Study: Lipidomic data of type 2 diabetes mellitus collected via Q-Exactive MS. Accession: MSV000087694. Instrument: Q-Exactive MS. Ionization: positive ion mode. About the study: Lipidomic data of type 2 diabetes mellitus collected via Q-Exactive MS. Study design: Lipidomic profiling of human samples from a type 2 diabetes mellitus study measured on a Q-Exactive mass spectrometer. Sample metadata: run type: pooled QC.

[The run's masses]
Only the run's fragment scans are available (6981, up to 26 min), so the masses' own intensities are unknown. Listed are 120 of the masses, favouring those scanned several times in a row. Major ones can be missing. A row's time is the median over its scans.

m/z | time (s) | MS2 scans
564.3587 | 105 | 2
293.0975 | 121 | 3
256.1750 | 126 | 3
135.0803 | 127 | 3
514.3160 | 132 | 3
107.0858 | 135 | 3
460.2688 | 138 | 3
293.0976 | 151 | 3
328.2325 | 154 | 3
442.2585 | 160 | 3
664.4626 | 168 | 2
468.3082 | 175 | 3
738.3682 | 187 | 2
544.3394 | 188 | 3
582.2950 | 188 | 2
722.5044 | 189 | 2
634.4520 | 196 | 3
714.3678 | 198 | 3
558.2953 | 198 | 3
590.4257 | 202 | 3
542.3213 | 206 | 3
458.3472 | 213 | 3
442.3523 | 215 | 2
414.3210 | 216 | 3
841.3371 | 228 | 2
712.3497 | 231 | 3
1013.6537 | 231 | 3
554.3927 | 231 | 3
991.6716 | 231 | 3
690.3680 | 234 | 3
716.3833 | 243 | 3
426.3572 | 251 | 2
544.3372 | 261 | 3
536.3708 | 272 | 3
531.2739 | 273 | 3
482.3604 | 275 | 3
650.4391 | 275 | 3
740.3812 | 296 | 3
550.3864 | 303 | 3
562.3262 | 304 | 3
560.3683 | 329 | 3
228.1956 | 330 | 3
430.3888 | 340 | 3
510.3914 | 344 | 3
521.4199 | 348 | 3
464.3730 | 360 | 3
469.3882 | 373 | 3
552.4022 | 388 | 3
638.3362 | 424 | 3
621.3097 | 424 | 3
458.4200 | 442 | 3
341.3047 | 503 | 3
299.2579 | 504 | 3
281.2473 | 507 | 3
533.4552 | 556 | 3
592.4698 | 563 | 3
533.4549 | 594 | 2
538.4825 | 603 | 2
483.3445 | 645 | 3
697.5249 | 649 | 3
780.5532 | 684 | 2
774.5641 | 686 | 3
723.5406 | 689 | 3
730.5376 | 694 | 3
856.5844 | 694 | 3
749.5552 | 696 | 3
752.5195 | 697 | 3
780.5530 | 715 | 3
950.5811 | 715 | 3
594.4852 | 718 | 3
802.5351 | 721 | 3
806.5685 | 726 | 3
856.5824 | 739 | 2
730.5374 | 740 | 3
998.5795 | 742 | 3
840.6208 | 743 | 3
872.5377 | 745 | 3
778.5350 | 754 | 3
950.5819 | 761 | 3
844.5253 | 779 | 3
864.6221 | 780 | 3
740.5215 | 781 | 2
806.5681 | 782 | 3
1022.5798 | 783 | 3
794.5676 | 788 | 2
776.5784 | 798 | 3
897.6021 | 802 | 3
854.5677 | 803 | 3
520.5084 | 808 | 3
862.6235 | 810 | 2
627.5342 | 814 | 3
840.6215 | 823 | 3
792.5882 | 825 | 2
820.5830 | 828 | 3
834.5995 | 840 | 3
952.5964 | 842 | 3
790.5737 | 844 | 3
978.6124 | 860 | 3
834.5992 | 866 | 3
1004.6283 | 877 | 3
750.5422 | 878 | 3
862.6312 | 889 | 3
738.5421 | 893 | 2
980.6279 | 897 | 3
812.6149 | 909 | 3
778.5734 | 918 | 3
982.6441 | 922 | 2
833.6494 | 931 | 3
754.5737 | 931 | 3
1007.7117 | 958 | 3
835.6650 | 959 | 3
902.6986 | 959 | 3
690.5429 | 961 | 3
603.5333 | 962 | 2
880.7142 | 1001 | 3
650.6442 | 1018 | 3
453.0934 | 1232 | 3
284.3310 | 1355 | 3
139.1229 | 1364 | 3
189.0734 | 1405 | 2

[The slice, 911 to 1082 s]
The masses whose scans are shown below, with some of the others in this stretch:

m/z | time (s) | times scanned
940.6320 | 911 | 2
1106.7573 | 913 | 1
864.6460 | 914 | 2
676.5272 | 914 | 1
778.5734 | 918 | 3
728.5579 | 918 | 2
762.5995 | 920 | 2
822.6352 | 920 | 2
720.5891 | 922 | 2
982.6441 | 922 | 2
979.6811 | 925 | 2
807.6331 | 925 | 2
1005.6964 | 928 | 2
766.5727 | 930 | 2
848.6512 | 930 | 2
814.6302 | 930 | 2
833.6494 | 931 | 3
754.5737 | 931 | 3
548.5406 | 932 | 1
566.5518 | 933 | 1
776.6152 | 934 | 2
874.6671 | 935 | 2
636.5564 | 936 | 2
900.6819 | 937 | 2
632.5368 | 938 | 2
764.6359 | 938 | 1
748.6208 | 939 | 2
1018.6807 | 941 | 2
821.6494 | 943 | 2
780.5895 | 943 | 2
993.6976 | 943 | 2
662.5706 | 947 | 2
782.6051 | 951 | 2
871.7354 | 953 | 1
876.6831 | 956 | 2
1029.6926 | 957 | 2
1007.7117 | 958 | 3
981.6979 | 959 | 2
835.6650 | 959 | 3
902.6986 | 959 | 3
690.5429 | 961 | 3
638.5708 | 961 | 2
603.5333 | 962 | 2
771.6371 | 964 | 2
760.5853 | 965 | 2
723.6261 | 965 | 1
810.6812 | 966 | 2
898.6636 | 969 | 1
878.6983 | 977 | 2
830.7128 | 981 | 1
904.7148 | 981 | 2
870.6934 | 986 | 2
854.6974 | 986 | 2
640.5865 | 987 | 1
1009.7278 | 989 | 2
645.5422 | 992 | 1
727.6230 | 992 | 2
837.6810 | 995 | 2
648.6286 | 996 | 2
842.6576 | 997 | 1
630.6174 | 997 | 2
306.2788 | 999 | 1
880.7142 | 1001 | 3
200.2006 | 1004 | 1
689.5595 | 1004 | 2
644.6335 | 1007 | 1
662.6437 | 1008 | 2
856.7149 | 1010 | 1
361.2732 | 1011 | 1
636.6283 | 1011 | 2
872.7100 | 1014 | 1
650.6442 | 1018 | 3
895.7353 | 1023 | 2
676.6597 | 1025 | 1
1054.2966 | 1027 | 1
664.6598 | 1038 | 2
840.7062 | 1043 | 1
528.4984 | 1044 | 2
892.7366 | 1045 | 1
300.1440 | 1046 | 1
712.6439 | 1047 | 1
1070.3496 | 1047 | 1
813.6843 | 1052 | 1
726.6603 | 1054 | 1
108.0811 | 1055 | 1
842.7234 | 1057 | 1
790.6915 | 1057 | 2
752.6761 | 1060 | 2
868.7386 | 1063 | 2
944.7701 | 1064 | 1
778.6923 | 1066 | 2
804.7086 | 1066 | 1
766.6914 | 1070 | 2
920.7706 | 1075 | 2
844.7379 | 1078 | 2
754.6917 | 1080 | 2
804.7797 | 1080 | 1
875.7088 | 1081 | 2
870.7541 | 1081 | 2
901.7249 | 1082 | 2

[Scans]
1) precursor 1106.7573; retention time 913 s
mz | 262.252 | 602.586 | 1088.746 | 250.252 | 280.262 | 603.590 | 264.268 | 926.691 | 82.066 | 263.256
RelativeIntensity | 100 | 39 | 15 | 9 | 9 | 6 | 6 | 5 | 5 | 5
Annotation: Ion C58H108NO18+, likely [M+H]+ of C58H107NO18; structure open.

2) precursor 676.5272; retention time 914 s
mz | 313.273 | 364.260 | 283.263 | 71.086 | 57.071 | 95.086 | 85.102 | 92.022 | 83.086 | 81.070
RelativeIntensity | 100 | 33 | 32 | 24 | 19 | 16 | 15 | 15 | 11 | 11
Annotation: Ion formula C37H75NO7P+; adduct and structure open.

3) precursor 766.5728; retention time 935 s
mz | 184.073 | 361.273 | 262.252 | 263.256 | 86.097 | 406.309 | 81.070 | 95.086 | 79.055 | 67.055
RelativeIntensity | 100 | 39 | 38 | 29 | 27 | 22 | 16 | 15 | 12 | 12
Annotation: Best ion formula, uncertain: C44H81NO7P+. Confidence 0.89. Likely class: Glycerophospholipids.
Peak formulas, by exact mass: m/z 67.055 C5H7+; m/z 79.055 C6H7+; m/z 81.070 C6H9+; m/z 86.097 C5H12N+; m/z 95.086 C7H11+; m/z 184.073 C5H15NO4P+; m/z 406.309 C21H45NO4P+

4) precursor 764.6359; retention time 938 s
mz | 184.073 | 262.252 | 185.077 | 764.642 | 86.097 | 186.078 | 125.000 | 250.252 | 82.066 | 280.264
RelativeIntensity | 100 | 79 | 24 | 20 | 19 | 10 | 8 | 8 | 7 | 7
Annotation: Fragments with one fitting formula: 86.097 C5H12N+, 82.066 C5H8N+.

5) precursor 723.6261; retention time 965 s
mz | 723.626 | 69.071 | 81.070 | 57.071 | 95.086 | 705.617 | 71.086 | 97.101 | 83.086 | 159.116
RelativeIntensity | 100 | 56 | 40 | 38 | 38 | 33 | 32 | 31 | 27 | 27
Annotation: Mass differences fit H2O to 705.617. Fragments with one fitting formula: 97.101 C7H13+, 95.086 C7H11+, 83.086 C6H11+, 81.070 C6H9+, 71.086 C5H11+, 69.071 C5H9+.

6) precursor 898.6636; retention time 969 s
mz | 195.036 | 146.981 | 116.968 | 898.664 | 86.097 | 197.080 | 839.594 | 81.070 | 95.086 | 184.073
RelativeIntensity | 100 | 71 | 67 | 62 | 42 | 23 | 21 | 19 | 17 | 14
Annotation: Probably PC O-44:6, C52H94NO7P, as [M+Na]+. Another ion of the same compound would help confirm this. Confidence 0.81.
Peak formulas, by exact mass: m/z 81.070 C6H9+; m/z 86.097 C5H12N+; m/z 95.086 C7H11+; m/z 146.981 C2H5NaO4P+; m/z 197.080 C10H13O4+; m/z 839.594 C49H85NaO7P+ loss of C3H9N; m/z 898.664 C52H94NNaO7P+ precursor

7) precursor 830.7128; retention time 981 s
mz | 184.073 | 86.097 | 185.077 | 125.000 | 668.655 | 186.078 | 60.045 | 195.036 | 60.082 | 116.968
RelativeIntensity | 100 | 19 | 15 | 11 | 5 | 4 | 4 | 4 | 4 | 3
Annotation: Best ion formula, uncertain: C47H97N3O6P+. Another ion of the same compound would help confirm this. Confidence 0.67.
Peak formulas, by exact mass: m/z 60.045 C2H6NO+; m/z 86.097 C5H12N+; m/z 125.000 C2H6O4P+

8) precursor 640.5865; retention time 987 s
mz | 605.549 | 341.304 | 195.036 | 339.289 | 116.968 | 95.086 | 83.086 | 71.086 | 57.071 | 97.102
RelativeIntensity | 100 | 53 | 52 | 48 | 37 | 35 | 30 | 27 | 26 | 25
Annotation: Fragments are those of a diacylglycerol. Mass fits DG 18:0_18:1, C39H74O5, as [M+NH4]+.
Peak formulas, by exact mass: m/z 57.071 C4H9+; m/z 71.086 C5H11+; m/z 83.086 C6H11+; m/z 95.086 C7H11+; m/z 97.102 C7H13+

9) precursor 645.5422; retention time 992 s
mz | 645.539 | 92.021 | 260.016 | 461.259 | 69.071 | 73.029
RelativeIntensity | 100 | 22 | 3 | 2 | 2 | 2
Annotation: Elutes with scan 8, and together they fit one molecule, C39H74O5, as [M+NH4]+ there and [M+Na]+ here. From this scan alone: Fragments with one fitting formula: 73.029 C3H5O2+, 69.071 C5H9+.

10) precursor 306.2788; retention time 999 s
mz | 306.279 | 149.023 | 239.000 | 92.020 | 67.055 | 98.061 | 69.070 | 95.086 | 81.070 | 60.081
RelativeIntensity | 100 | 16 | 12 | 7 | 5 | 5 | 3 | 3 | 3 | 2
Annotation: Best ion formula, uncertain: C20H36NO+. Possibly formed in the source.

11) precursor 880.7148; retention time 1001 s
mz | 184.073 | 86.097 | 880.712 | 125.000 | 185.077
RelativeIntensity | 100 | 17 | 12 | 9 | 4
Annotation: ether phosphatidylcholine; PC O-44:4; C52H98NO7P; [M+H]+.
Peak formulas, by exact mass: m/z 86.097 C5H12N+; m/z 125.000 C2H6O4P+; m/z 184.073 C5H15NO4P+; m/z 880.712 C52H99NO7P+ precursor

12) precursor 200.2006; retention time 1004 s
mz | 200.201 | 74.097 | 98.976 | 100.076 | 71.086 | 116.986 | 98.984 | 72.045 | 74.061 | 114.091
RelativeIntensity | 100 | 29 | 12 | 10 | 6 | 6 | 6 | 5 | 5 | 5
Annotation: Ion C12H26NO+, likely [M+H]+ of C12H25NO; structure open. Confidence 0.98.
Peak formulas, by exact mass: m/z 71.086 C5H11+; m/z 72.045 C3H6NO+; m/z 74.061 C3H8NO+; m/z 74.097 C4H12N+; m/z 100.076 C5H10NO+; m/z 114.091 C6H12NO+ loss of C6H14; m/z 200.201 C12H26NO+ precursor

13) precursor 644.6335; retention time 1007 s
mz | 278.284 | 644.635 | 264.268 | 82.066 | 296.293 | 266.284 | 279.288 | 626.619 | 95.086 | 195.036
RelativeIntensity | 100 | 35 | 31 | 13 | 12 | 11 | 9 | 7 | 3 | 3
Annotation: Level 3: Cer 43:2;O2 | C43H83NO3 | [M+H-H2O]+.
Peak formulas, by exact mass: m/z 82.066 C5H8N+; m/z 264.268 C18H34N+; m/z 266.284 C18H36N+; m/z 644.635 C43H82NO2+ precursor

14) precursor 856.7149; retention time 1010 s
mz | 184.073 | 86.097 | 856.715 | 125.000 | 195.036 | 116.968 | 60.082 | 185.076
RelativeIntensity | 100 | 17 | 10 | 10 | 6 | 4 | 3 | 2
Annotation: ether phosphatidylcholine; PC O-42:2; C50H98NO7P; [M+H]+.
Peak formulas, by exact mass: m/z 86.097 C5H12N+; m/z 125.000 C2H6O4P+; m/z 184.073 C5H15NO4P+; m/z 856.715 C50H99NO7P+ precursor

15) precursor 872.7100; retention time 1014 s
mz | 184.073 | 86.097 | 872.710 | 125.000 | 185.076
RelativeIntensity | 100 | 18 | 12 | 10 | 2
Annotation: Level 3: PC 42:1 | C50H98NO8P | [M+H]+.
Peak formulas, by exact mass: m/z 86.097 C5H12N+; m/z 125.000 C2H6O4P+; m/z 184.073 C5H15NO4P+; m/z 872.710 C50H99NO8P+ precursor

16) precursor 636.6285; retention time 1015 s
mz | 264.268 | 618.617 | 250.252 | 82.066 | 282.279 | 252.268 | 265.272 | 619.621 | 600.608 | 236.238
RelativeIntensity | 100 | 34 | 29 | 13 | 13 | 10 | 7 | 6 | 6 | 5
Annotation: Fragments are those of a ceramide. Mass fits Cer 18:1;O2/23:0, C41H81NO3, as [M+H]+.
Peak formulas, by exact mass: m/z 82.066 C5H8N+; m/z 236.238 C16H30N+; m/z 282.279 C18H36NO+; m/z 600.608 C41H78NO+ loss of 2 H2O

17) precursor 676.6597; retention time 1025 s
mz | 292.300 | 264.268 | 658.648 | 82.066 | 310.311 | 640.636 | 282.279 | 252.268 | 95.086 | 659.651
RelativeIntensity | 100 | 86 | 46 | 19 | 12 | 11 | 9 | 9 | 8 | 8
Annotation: Fragments are those of a ceramide. Mass fits Cer 44:2;O2, C44H85NO3, as [M+H]+. Only the total of carbons and double bonds is known.
Peak formulas, by exact mass: m/z 82.066 C5H8N+; m/z 95.086 C7H11+; m/z 252.268 C17H34N+; m/z 282.279 C18H36NO+; m/z 292.300 C20H38N+; m/z 310.311 C20H40NO+

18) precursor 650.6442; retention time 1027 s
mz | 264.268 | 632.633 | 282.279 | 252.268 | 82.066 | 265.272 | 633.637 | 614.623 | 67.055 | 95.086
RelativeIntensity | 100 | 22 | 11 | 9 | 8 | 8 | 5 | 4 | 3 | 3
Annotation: ceramide; Cer 18:1;O2/24:0; C42H83NO3; [M+H]+.
Peak formulas, by exact mass: m/z 82.066 C5H8N+; m/z 282.279 C18H36NO+

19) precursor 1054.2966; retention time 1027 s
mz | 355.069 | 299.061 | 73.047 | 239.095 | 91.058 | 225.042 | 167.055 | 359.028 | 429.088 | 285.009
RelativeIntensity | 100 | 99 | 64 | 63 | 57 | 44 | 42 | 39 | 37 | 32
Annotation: Reads as siloxane background ion. Confidence 0.95.

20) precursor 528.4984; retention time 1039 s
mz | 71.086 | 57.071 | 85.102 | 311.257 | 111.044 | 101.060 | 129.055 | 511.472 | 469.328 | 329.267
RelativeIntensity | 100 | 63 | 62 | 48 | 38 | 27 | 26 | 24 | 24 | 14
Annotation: Ion C32H66NO4+, likely [M+NH4]+ of C32H62O4; structure open. Confidence 0.98.
Peak formulas, by exact mass: m/z 57.071 C4H9+; m/z 71.086 C5H11+; m/z 85.102 C6H13+; m/z 101.060 C5H9O2+; m/z 111.044 C6H7O2+; m/z 129.055 C6H9O3+; m/z 511.472 C32H63O4+ loss of NH3
Possible structures for C32H62O4 [M+NH4]+ (probability): bis(11-methyldodecyl) hexanedioate, CC(C)CCCCCCCCCCOC(=O)CCCCC(=O)OCCCCCCCCCCC(C)C (23%); ditridecyl hexanedioate, CCCCCCCCCCCCCOC(=O)CCCCC(=O)OCCCCCCCCCCCCC (6%); bis(3-butylnonyl) hexanedioate, CCCCCCC(CCCC)CCOC(=O)CCCCC(=O)OCCC(CCCC)CCCCCC (5%); not listed (66%)

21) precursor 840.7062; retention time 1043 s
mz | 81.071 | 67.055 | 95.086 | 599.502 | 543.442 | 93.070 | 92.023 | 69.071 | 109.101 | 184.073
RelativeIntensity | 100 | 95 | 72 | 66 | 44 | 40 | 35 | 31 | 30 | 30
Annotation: Lipid: TG 50:6 (C53H90O6, [M+NH4]+). Only the total of carbons and double bonds is known.
Peak formulas, by exact mass: m/z 67.055 C5H7+; m/z 69.071 C5H9+; m/z 81.071 C6H9+; m/z 93.070 C7H9+; m/z 95.086 C7H11+; m/z 109.101 C8H13+; m/z 543.442 C35H59O4+

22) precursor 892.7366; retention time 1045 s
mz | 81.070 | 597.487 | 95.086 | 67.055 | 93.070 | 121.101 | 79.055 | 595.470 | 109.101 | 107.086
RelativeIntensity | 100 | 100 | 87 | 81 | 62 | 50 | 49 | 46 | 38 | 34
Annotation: Lipid: TG 54:8 (C57H94O6, [M+NH4]+).
Peak formulas, by exact mass: m/z 67.055 C5H7+; m/z 79.055 C6H7+; m/z 81.070 C6H9+; m/z 93.070 C7H9+; m/z 95.086 C7H11+; m/z 107.086 C8H11+; m/z 109.101 C8H13+; m/z 121.101 C9H13+; m/z 597.487 C39H65O4+

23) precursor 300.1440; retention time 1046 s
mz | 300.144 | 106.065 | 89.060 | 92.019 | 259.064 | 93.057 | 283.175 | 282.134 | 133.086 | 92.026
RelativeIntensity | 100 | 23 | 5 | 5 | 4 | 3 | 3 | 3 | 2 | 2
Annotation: Ion C14H22NO6+; neutral C14H21NO6, RDBE 5; structure open.
Peak formulas, by exact mass: m/z 89.060 C4H9O2+; m/z 93.057 C6H7N+•; m/z 106.065 C7H8N+; m/z 133.086 C6H13O3+; m/z 282.134 C14H20NO5+ loss of H2O; m/z 300.144 C14H22NO6+ precursor

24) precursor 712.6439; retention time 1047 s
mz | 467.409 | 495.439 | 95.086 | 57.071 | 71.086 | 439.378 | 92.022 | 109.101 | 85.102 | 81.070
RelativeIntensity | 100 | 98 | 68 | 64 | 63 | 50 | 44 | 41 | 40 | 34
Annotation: Lipid: TG 40:0 (C43H82O6, [M+NH4]+).
Peak formulas, by exact mass: m/z 57.071 C4H9+; m/z 71.086 C5H11+; m/z 81.070 C6H9+; m/z 85.102 C6H13+; m/z 95.086 C7H11+; m/z 109.101 C8H13+; m/z 439.378 C27H51O4+

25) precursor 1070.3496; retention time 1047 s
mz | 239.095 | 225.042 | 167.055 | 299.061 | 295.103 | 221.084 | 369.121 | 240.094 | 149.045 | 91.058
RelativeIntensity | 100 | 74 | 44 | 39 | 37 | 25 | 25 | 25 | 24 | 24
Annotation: Reads as siloxane background ion. Confidence 0.95.

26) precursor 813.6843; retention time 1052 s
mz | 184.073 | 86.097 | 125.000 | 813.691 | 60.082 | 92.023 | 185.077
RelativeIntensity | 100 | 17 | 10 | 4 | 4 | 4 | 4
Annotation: sphingomyelin; SM 42:2;O2; C47H93N2O6P; [M+H]+.
Peak formulas, by exact mass: m/z 86.097 C5H12N+; m/z 125.000 C2H6O4P+; m/z 184.073 C5H15NO4P+; m/z 813.691 C47H94N2O6P+ precursor

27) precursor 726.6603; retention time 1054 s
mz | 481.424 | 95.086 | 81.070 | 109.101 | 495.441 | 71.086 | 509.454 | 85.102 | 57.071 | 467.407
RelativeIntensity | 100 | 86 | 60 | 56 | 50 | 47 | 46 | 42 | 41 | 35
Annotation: [M+NH4]+ of TG 41:0, C44H84O6 (rule-based lipid annotation). Only the total of carbons and double bonds is known.
Peak formulas, by exact mass: m/z 57.071 C4H9+; m/z 71.086 C5H11+; m/z 81.070 C6H9+; m/z 85.102 C6H13+; m/z 95.086 C7H11+; m/z 109.101 C8H13+; m/z 495.441 C31H59O4+

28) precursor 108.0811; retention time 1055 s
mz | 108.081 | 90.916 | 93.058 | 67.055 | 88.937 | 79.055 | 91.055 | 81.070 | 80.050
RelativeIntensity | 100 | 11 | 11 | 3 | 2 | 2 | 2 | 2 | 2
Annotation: Ion C7H10N+, likely [M+H]+ of C7H9N; structure open. Confidence 0.89.
Peak formulas, by exact mass: m/z 67.055 C5H7+ loss of C2H3N; m/z 79.055 C6H7+ loss of CH3N; m/z 80.050 C5H6N+ loss of C2H4; m/z 81.070 C6H9+ loss of HCN; m/z 91.055 C7H7+ loss of NH3; m/z 93.058 C6H7N+•; m/z 108.081 C7H10N+ precursor
Possible structures for C7H9N [M+H]+ (probability): N-Methylaniline, CNc1ccccc1 (30%); 2,4-Lutidine, Cc1ccnc(C)c1 (7%); 3-ethylpyridine, CCc1cccnc1 (5%); not listed (58%)

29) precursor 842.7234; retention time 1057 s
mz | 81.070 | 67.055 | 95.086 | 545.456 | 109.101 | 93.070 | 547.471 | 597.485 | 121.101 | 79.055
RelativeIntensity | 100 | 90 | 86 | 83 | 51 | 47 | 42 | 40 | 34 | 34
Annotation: triacylglycerol; TG 50:5; C53H92O6; [M+NH4]+.
Peak formulas, by exact mass: m/z 67.055 C5H7+; m/z 79.055 C6H7+; m/z 81.070 C6H9+; m/z 93.070 C7H9+; m/z 95.086 C7H11+; m/z 109.101 C8H13+; m/z 121.101 C9H13+

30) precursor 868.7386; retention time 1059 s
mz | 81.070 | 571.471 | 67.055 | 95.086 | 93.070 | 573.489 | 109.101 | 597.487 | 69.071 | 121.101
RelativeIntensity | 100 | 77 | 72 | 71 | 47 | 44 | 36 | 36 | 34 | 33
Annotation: [M+NH4]+ of TG 52:6, C55H94O6 (rule-based lipid annotation).
Peak formulas, by exact mass: m/z 67.055 C5H7+; m/z 69.071 C5H9+; m/z 81.070 C6H9+; m/z 93.070 C7H9+; m/z 95.086 C7H11+; m/z 109.101 C8H13+; m/z 121.101 C9H13+; m/z 571.471 C37H63O4+; m/z 573.489 C37H65O4+

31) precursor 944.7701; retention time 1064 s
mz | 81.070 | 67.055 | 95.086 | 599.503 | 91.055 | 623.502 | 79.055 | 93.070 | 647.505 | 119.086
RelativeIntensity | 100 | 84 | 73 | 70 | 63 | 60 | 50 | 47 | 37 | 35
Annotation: [M+NH4]+ of TG 58:10, C61H98O6 (rule-based lipid annotation).
Peak formulas, by exact mass: m/z 67.055 C5H7+; m/z 79.055 C6H7+; m/z 81.070 C6H9+; m/z 91.055 C7H7+; m/z 93.070 C7H9+; m/z 95.086 C7H11+; m/z 119.086 C9H11+; m/z 647.505 C43H67O4+

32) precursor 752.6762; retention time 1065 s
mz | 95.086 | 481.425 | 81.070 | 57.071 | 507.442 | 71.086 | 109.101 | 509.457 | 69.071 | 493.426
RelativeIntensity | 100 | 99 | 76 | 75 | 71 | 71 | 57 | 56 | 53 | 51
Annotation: Lipid: TG 43:1 (C46H86O6, [M+NH4]+).
Peak formulas, by exact mass: m/z 57.071 C4H9+; m/z 69.071 C5H9+; m/z 71.086 C5H11+; m/z 81.070 C6H9+; m/z 95.086 C7H11+; m/z 109.101 C8H13+; m/z 481.425 C30H57O4+; m/z 493.426 C31H57O4+; m/z 507.442 C32H59O4+; m/z 509.457 C32H61O4+

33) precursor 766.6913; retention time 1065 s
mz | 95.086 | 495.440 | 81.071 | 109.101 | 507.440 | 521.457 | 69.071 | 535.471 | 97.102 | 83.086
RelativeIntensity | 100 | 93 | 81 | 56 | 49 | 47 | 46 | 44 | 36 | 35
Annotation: Lipid: TG 44:1 (C47H88O6, [M+NH4]+). Only the total of carbons and double bonds is known.
Peak formulas, by exact mass: m/z 69.071 C5H9+; m/z 81.071 C6H9+; m/z 83.086 C6H11+; m/z 95.086 C7H11+; m/z 97.102 C7H13+; m/z 109.101 C8H13+; m/z 495.440 C31H59O4+; m/z 521.457 C33H61O4+

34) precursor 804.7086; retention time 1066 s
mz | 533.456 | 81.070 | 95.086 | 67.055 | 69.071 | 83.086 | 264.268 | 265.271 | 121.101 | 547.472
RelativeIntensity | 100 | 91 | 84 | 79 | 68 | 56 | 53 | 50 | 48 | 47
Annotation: [M+NH4]+ of TG 47:3, C50H90O6 (rule-based lipid annotation).
Peak formulas, by exact mass: m/z 67.055 C5H7+; m/z 69.071 C5H9+; m/z 81.070 C6H9+; m/z 83.086 C6H11+; m/z 95.086 C7H11+; m/z 121.101 C9H13+; m/z 533.456 C34H61O4+; m/z 547.472 C35H63O4+

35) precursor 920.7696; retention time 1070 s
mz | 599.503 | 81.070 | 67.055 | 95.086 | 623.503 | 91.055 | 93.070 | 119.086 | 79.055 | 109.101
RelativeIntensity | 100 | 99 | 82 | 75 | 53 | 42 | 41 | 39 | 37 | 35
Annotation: triacylglycerol; TG 56:8; C59H98O6; [M+NH4]+.
Peak formulas, by exact mass: m/z 67.055 C5H7+; m/z 79.055 C6H7+; m/z 81.070 C6H9+; m/z 91.055 C7H7+; m/z 93.070 C7H9+; m/z 95.086 C7H11+; m/z 109.101 C8H13+; m/z 119.086 C9H11+

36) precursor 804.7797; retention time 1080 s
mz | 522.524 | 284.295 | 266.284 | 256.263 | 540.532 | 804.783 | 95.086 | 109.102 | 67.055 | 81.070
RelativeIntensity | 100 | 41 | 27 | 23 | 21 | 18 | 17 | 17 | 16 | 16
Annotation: Fragments with one fitting formula: 109.102 C8H13+, 95.086 C7H11+, 81.070 C6H9+, 67.055 C5H7+.

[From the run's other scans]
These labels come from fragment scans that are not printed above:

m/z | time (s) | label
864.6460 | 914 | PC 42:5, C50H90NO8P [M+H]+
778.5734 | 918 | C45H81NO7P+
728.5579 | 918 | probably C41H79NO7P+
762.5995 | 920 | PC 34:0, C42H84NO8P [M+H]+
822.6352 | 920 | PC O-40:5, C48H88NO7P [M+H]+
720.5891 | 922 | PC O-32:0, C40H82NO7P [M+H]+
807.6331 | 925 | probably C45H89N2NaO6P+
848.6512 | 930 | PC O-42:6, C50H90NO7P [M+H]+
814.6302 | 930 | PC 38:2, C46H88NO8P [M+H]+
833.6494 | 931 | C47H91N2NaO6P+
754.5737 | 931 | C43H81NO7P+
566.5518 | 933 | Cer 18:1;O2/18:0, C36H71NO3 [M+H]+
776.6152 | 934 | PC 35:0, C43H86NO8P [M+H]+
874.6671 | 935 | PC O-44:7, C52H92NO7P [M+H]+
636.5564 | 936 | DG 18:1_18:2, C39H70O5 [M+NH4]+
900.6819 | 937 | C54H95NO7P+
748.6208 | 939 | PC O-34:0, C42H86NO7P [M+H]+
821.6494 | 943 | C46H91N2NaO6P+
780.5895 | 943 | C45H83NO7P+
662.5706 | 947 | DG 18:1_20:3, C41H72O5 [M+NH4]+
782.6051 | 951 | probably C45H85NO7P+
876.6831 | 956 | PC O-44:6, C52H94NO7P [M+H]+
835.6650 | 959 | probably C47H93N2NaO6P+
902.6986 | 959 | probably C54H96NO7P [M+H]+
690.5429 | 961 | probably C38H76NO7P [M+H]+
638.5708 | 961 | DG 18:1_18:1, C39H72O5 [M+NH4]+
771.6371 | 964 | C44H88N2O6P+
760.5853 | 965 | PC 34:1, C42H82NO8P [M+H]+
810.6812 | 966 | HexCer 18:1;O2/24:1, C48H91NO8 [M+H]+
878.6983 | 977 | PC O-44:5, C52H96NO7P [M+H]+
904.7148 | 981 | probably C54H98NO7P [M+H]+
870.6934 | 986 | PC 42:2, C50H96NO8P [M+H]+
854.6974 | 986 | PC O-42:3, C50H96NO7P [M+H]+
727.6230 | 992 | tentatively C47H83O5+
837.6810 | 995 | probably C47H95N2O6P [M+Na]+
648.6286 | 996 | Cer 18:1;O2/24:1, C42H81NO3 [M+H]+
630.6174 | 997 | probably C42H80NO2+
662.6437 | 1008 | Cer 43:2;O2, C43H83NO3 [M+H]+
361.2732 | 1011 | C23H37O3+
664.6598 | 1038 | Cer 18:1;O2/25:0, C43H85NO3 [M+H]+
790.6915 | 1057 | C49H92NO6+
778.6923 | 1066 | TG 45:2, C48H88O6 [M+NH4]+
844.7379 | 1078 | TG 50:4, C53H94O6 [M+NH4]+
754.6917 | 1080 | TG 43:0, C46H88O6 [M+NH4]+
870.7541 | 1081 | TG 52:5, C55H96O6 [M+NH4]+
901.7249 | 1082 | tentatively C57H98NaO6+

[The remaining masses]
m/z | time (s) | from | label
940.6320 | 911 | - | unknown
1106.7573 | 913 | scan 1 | probably C58H107NO18 [M+H]+
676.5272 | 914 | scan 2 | probably C37H75NO7P+
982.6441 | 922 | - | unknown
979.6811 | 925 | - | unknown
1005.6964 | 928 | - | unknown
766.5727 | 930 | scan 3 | tentatively C44H81NO7P+
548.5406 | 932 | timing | probably [M+H-H2O]+ of the molecule that gives 566.5518 (Cer 18:1;O2/18:0)
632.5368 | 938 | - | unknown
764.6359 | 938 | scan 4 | unknown
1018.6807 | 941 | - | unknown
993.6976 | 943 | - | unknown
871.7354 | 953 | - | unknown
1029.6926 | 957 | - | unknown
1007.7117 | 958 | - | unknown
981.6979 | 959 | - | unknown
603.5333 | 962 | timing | probably [M+H-H2O]+ of the molecule that gives 638.5708 (DG 18:1_18:1)
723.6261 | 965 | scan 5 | unknown
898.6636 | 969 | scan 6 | likely PC O-44:6, C52H94NO7P [M+Na]+
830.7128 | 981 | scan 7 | tentatively C47H97N3O6P+
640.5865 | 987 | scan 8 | DG 18:0_18:1, C39H74O5 [M+NH4]+
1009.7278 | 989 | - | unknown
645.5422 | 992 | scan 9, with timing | probably [M+Na]+ of the molecule that gives 640.5865 (DG 18:0_18:1)
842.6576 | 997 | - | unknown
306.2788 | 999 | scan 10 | tentatively C20H36NO+
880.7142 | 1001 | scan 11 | PC O-44:4, C52H98NO7P [M+H]+
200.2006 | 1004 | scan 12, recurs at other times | probably C12H25NO [M+H]+ (perhaps background, or a peak's tail)
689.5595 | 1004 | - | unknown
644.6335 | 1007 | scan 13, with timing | probably [M+H-H2O]+ of the molecule that gives 662.6437 (Cer 43:2;O2)
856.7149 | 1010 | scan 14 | PC O-42:2, C50H98NO7P [M+H]+
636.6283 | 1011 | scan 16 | Cer 18:1;O2/23:0, C41H81NO3 [M+H]+
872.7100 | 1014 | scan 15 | PC 42:1, C50H98NO8P [M+H]+
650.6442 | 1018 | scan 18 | Cer 18:1;O2/24:0, C42H83NO3 [M+H]+
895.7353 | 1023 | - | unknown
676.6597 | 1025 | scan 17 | Cer 44:2;O2, C44H85NO3 [M+H]+
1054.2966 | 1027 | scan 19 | probably a siloxane background ion
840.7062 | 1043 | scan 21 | TG 50:6, C53H90O6 [M+NH4]+
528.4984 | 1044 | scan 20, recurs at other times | probably C32H62O4 [M+NH4]+ (perhaps background, or a peak's tail)
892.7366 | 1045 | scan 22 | TG 54:8, C57H94O6 [M+NH4]+
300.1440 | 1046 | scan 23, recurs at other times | C14H22NO6+ (perhaps background, or a peak's tail)
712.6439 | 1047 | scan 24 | TG 40:0, C43H82O6 [M+NH4]+
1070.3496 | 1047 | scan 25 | probably a siloxane background ion
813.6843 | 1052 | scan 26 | SM 42:2;O2, C47H93N2O6P [M+H]+
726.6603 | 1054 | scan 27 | TG 41:0, C44H84O6 [M+NH4]+
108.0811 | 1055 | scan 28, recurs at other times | probably C7H9N [M+H]+ (perhaps background, or a peak's tail)
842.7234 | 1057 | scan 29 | TG 50:5, C53H92O6 [M+NH4]+
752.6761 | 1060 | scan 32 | TG 43:1, C46H86O6 [M+NH4]+
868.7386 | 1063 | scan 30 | TG 52:6, C55H94O6 [M+NH4]+
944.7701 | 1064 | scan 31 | TG 58:10, C61H98O6 [M+NH4]+
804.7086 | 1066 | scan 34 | TG 47:3, C50H90O6 [M+NH4]+
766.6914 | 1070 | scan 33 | TG 44:1, C47H88O6 [M+NH4]+
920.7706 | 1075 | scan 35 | TG 56:8, C59H98O6 [M+NH4]+
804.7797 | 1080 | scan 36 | unknown
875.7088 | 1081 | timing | probably [M+Na]+ of the molecule that gives 870.7541 (TG 52:5)

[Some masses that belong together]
- At 933 s, 2 masses probably come from one molecule, Cer 18:1;O2/18:0 (C36H71NO3): 566.5518 [M+H]+ and 548.5406 [M+H-H2O]+.
- At 961 s, 2 masses probably come from one molecule, DG 18:1_18:1 (C39H72O5): 638.5708 [M+NH4]+ and 603.5333 [M+H-H2O]+.
- At 987 s, 2 masses probably come from one molecule, DG 18:0_18:1 (C39H74O5): 640.5865 [M+NH4]+ and 645.5422 [M+Na]+.
- At 1008 s, 2 masses probably come from one molecule, Cer 43:2;O2 (C43H83NO3): 662.6437 [M+H]+ and 644.6335 [M+H-H2O]+.
- At 1081 s, 2 masses probably come from one molecule, TG 52:5 (C55H96O6): 870.7541 [M+NH4]+ and 875.7088 [M+Na]+.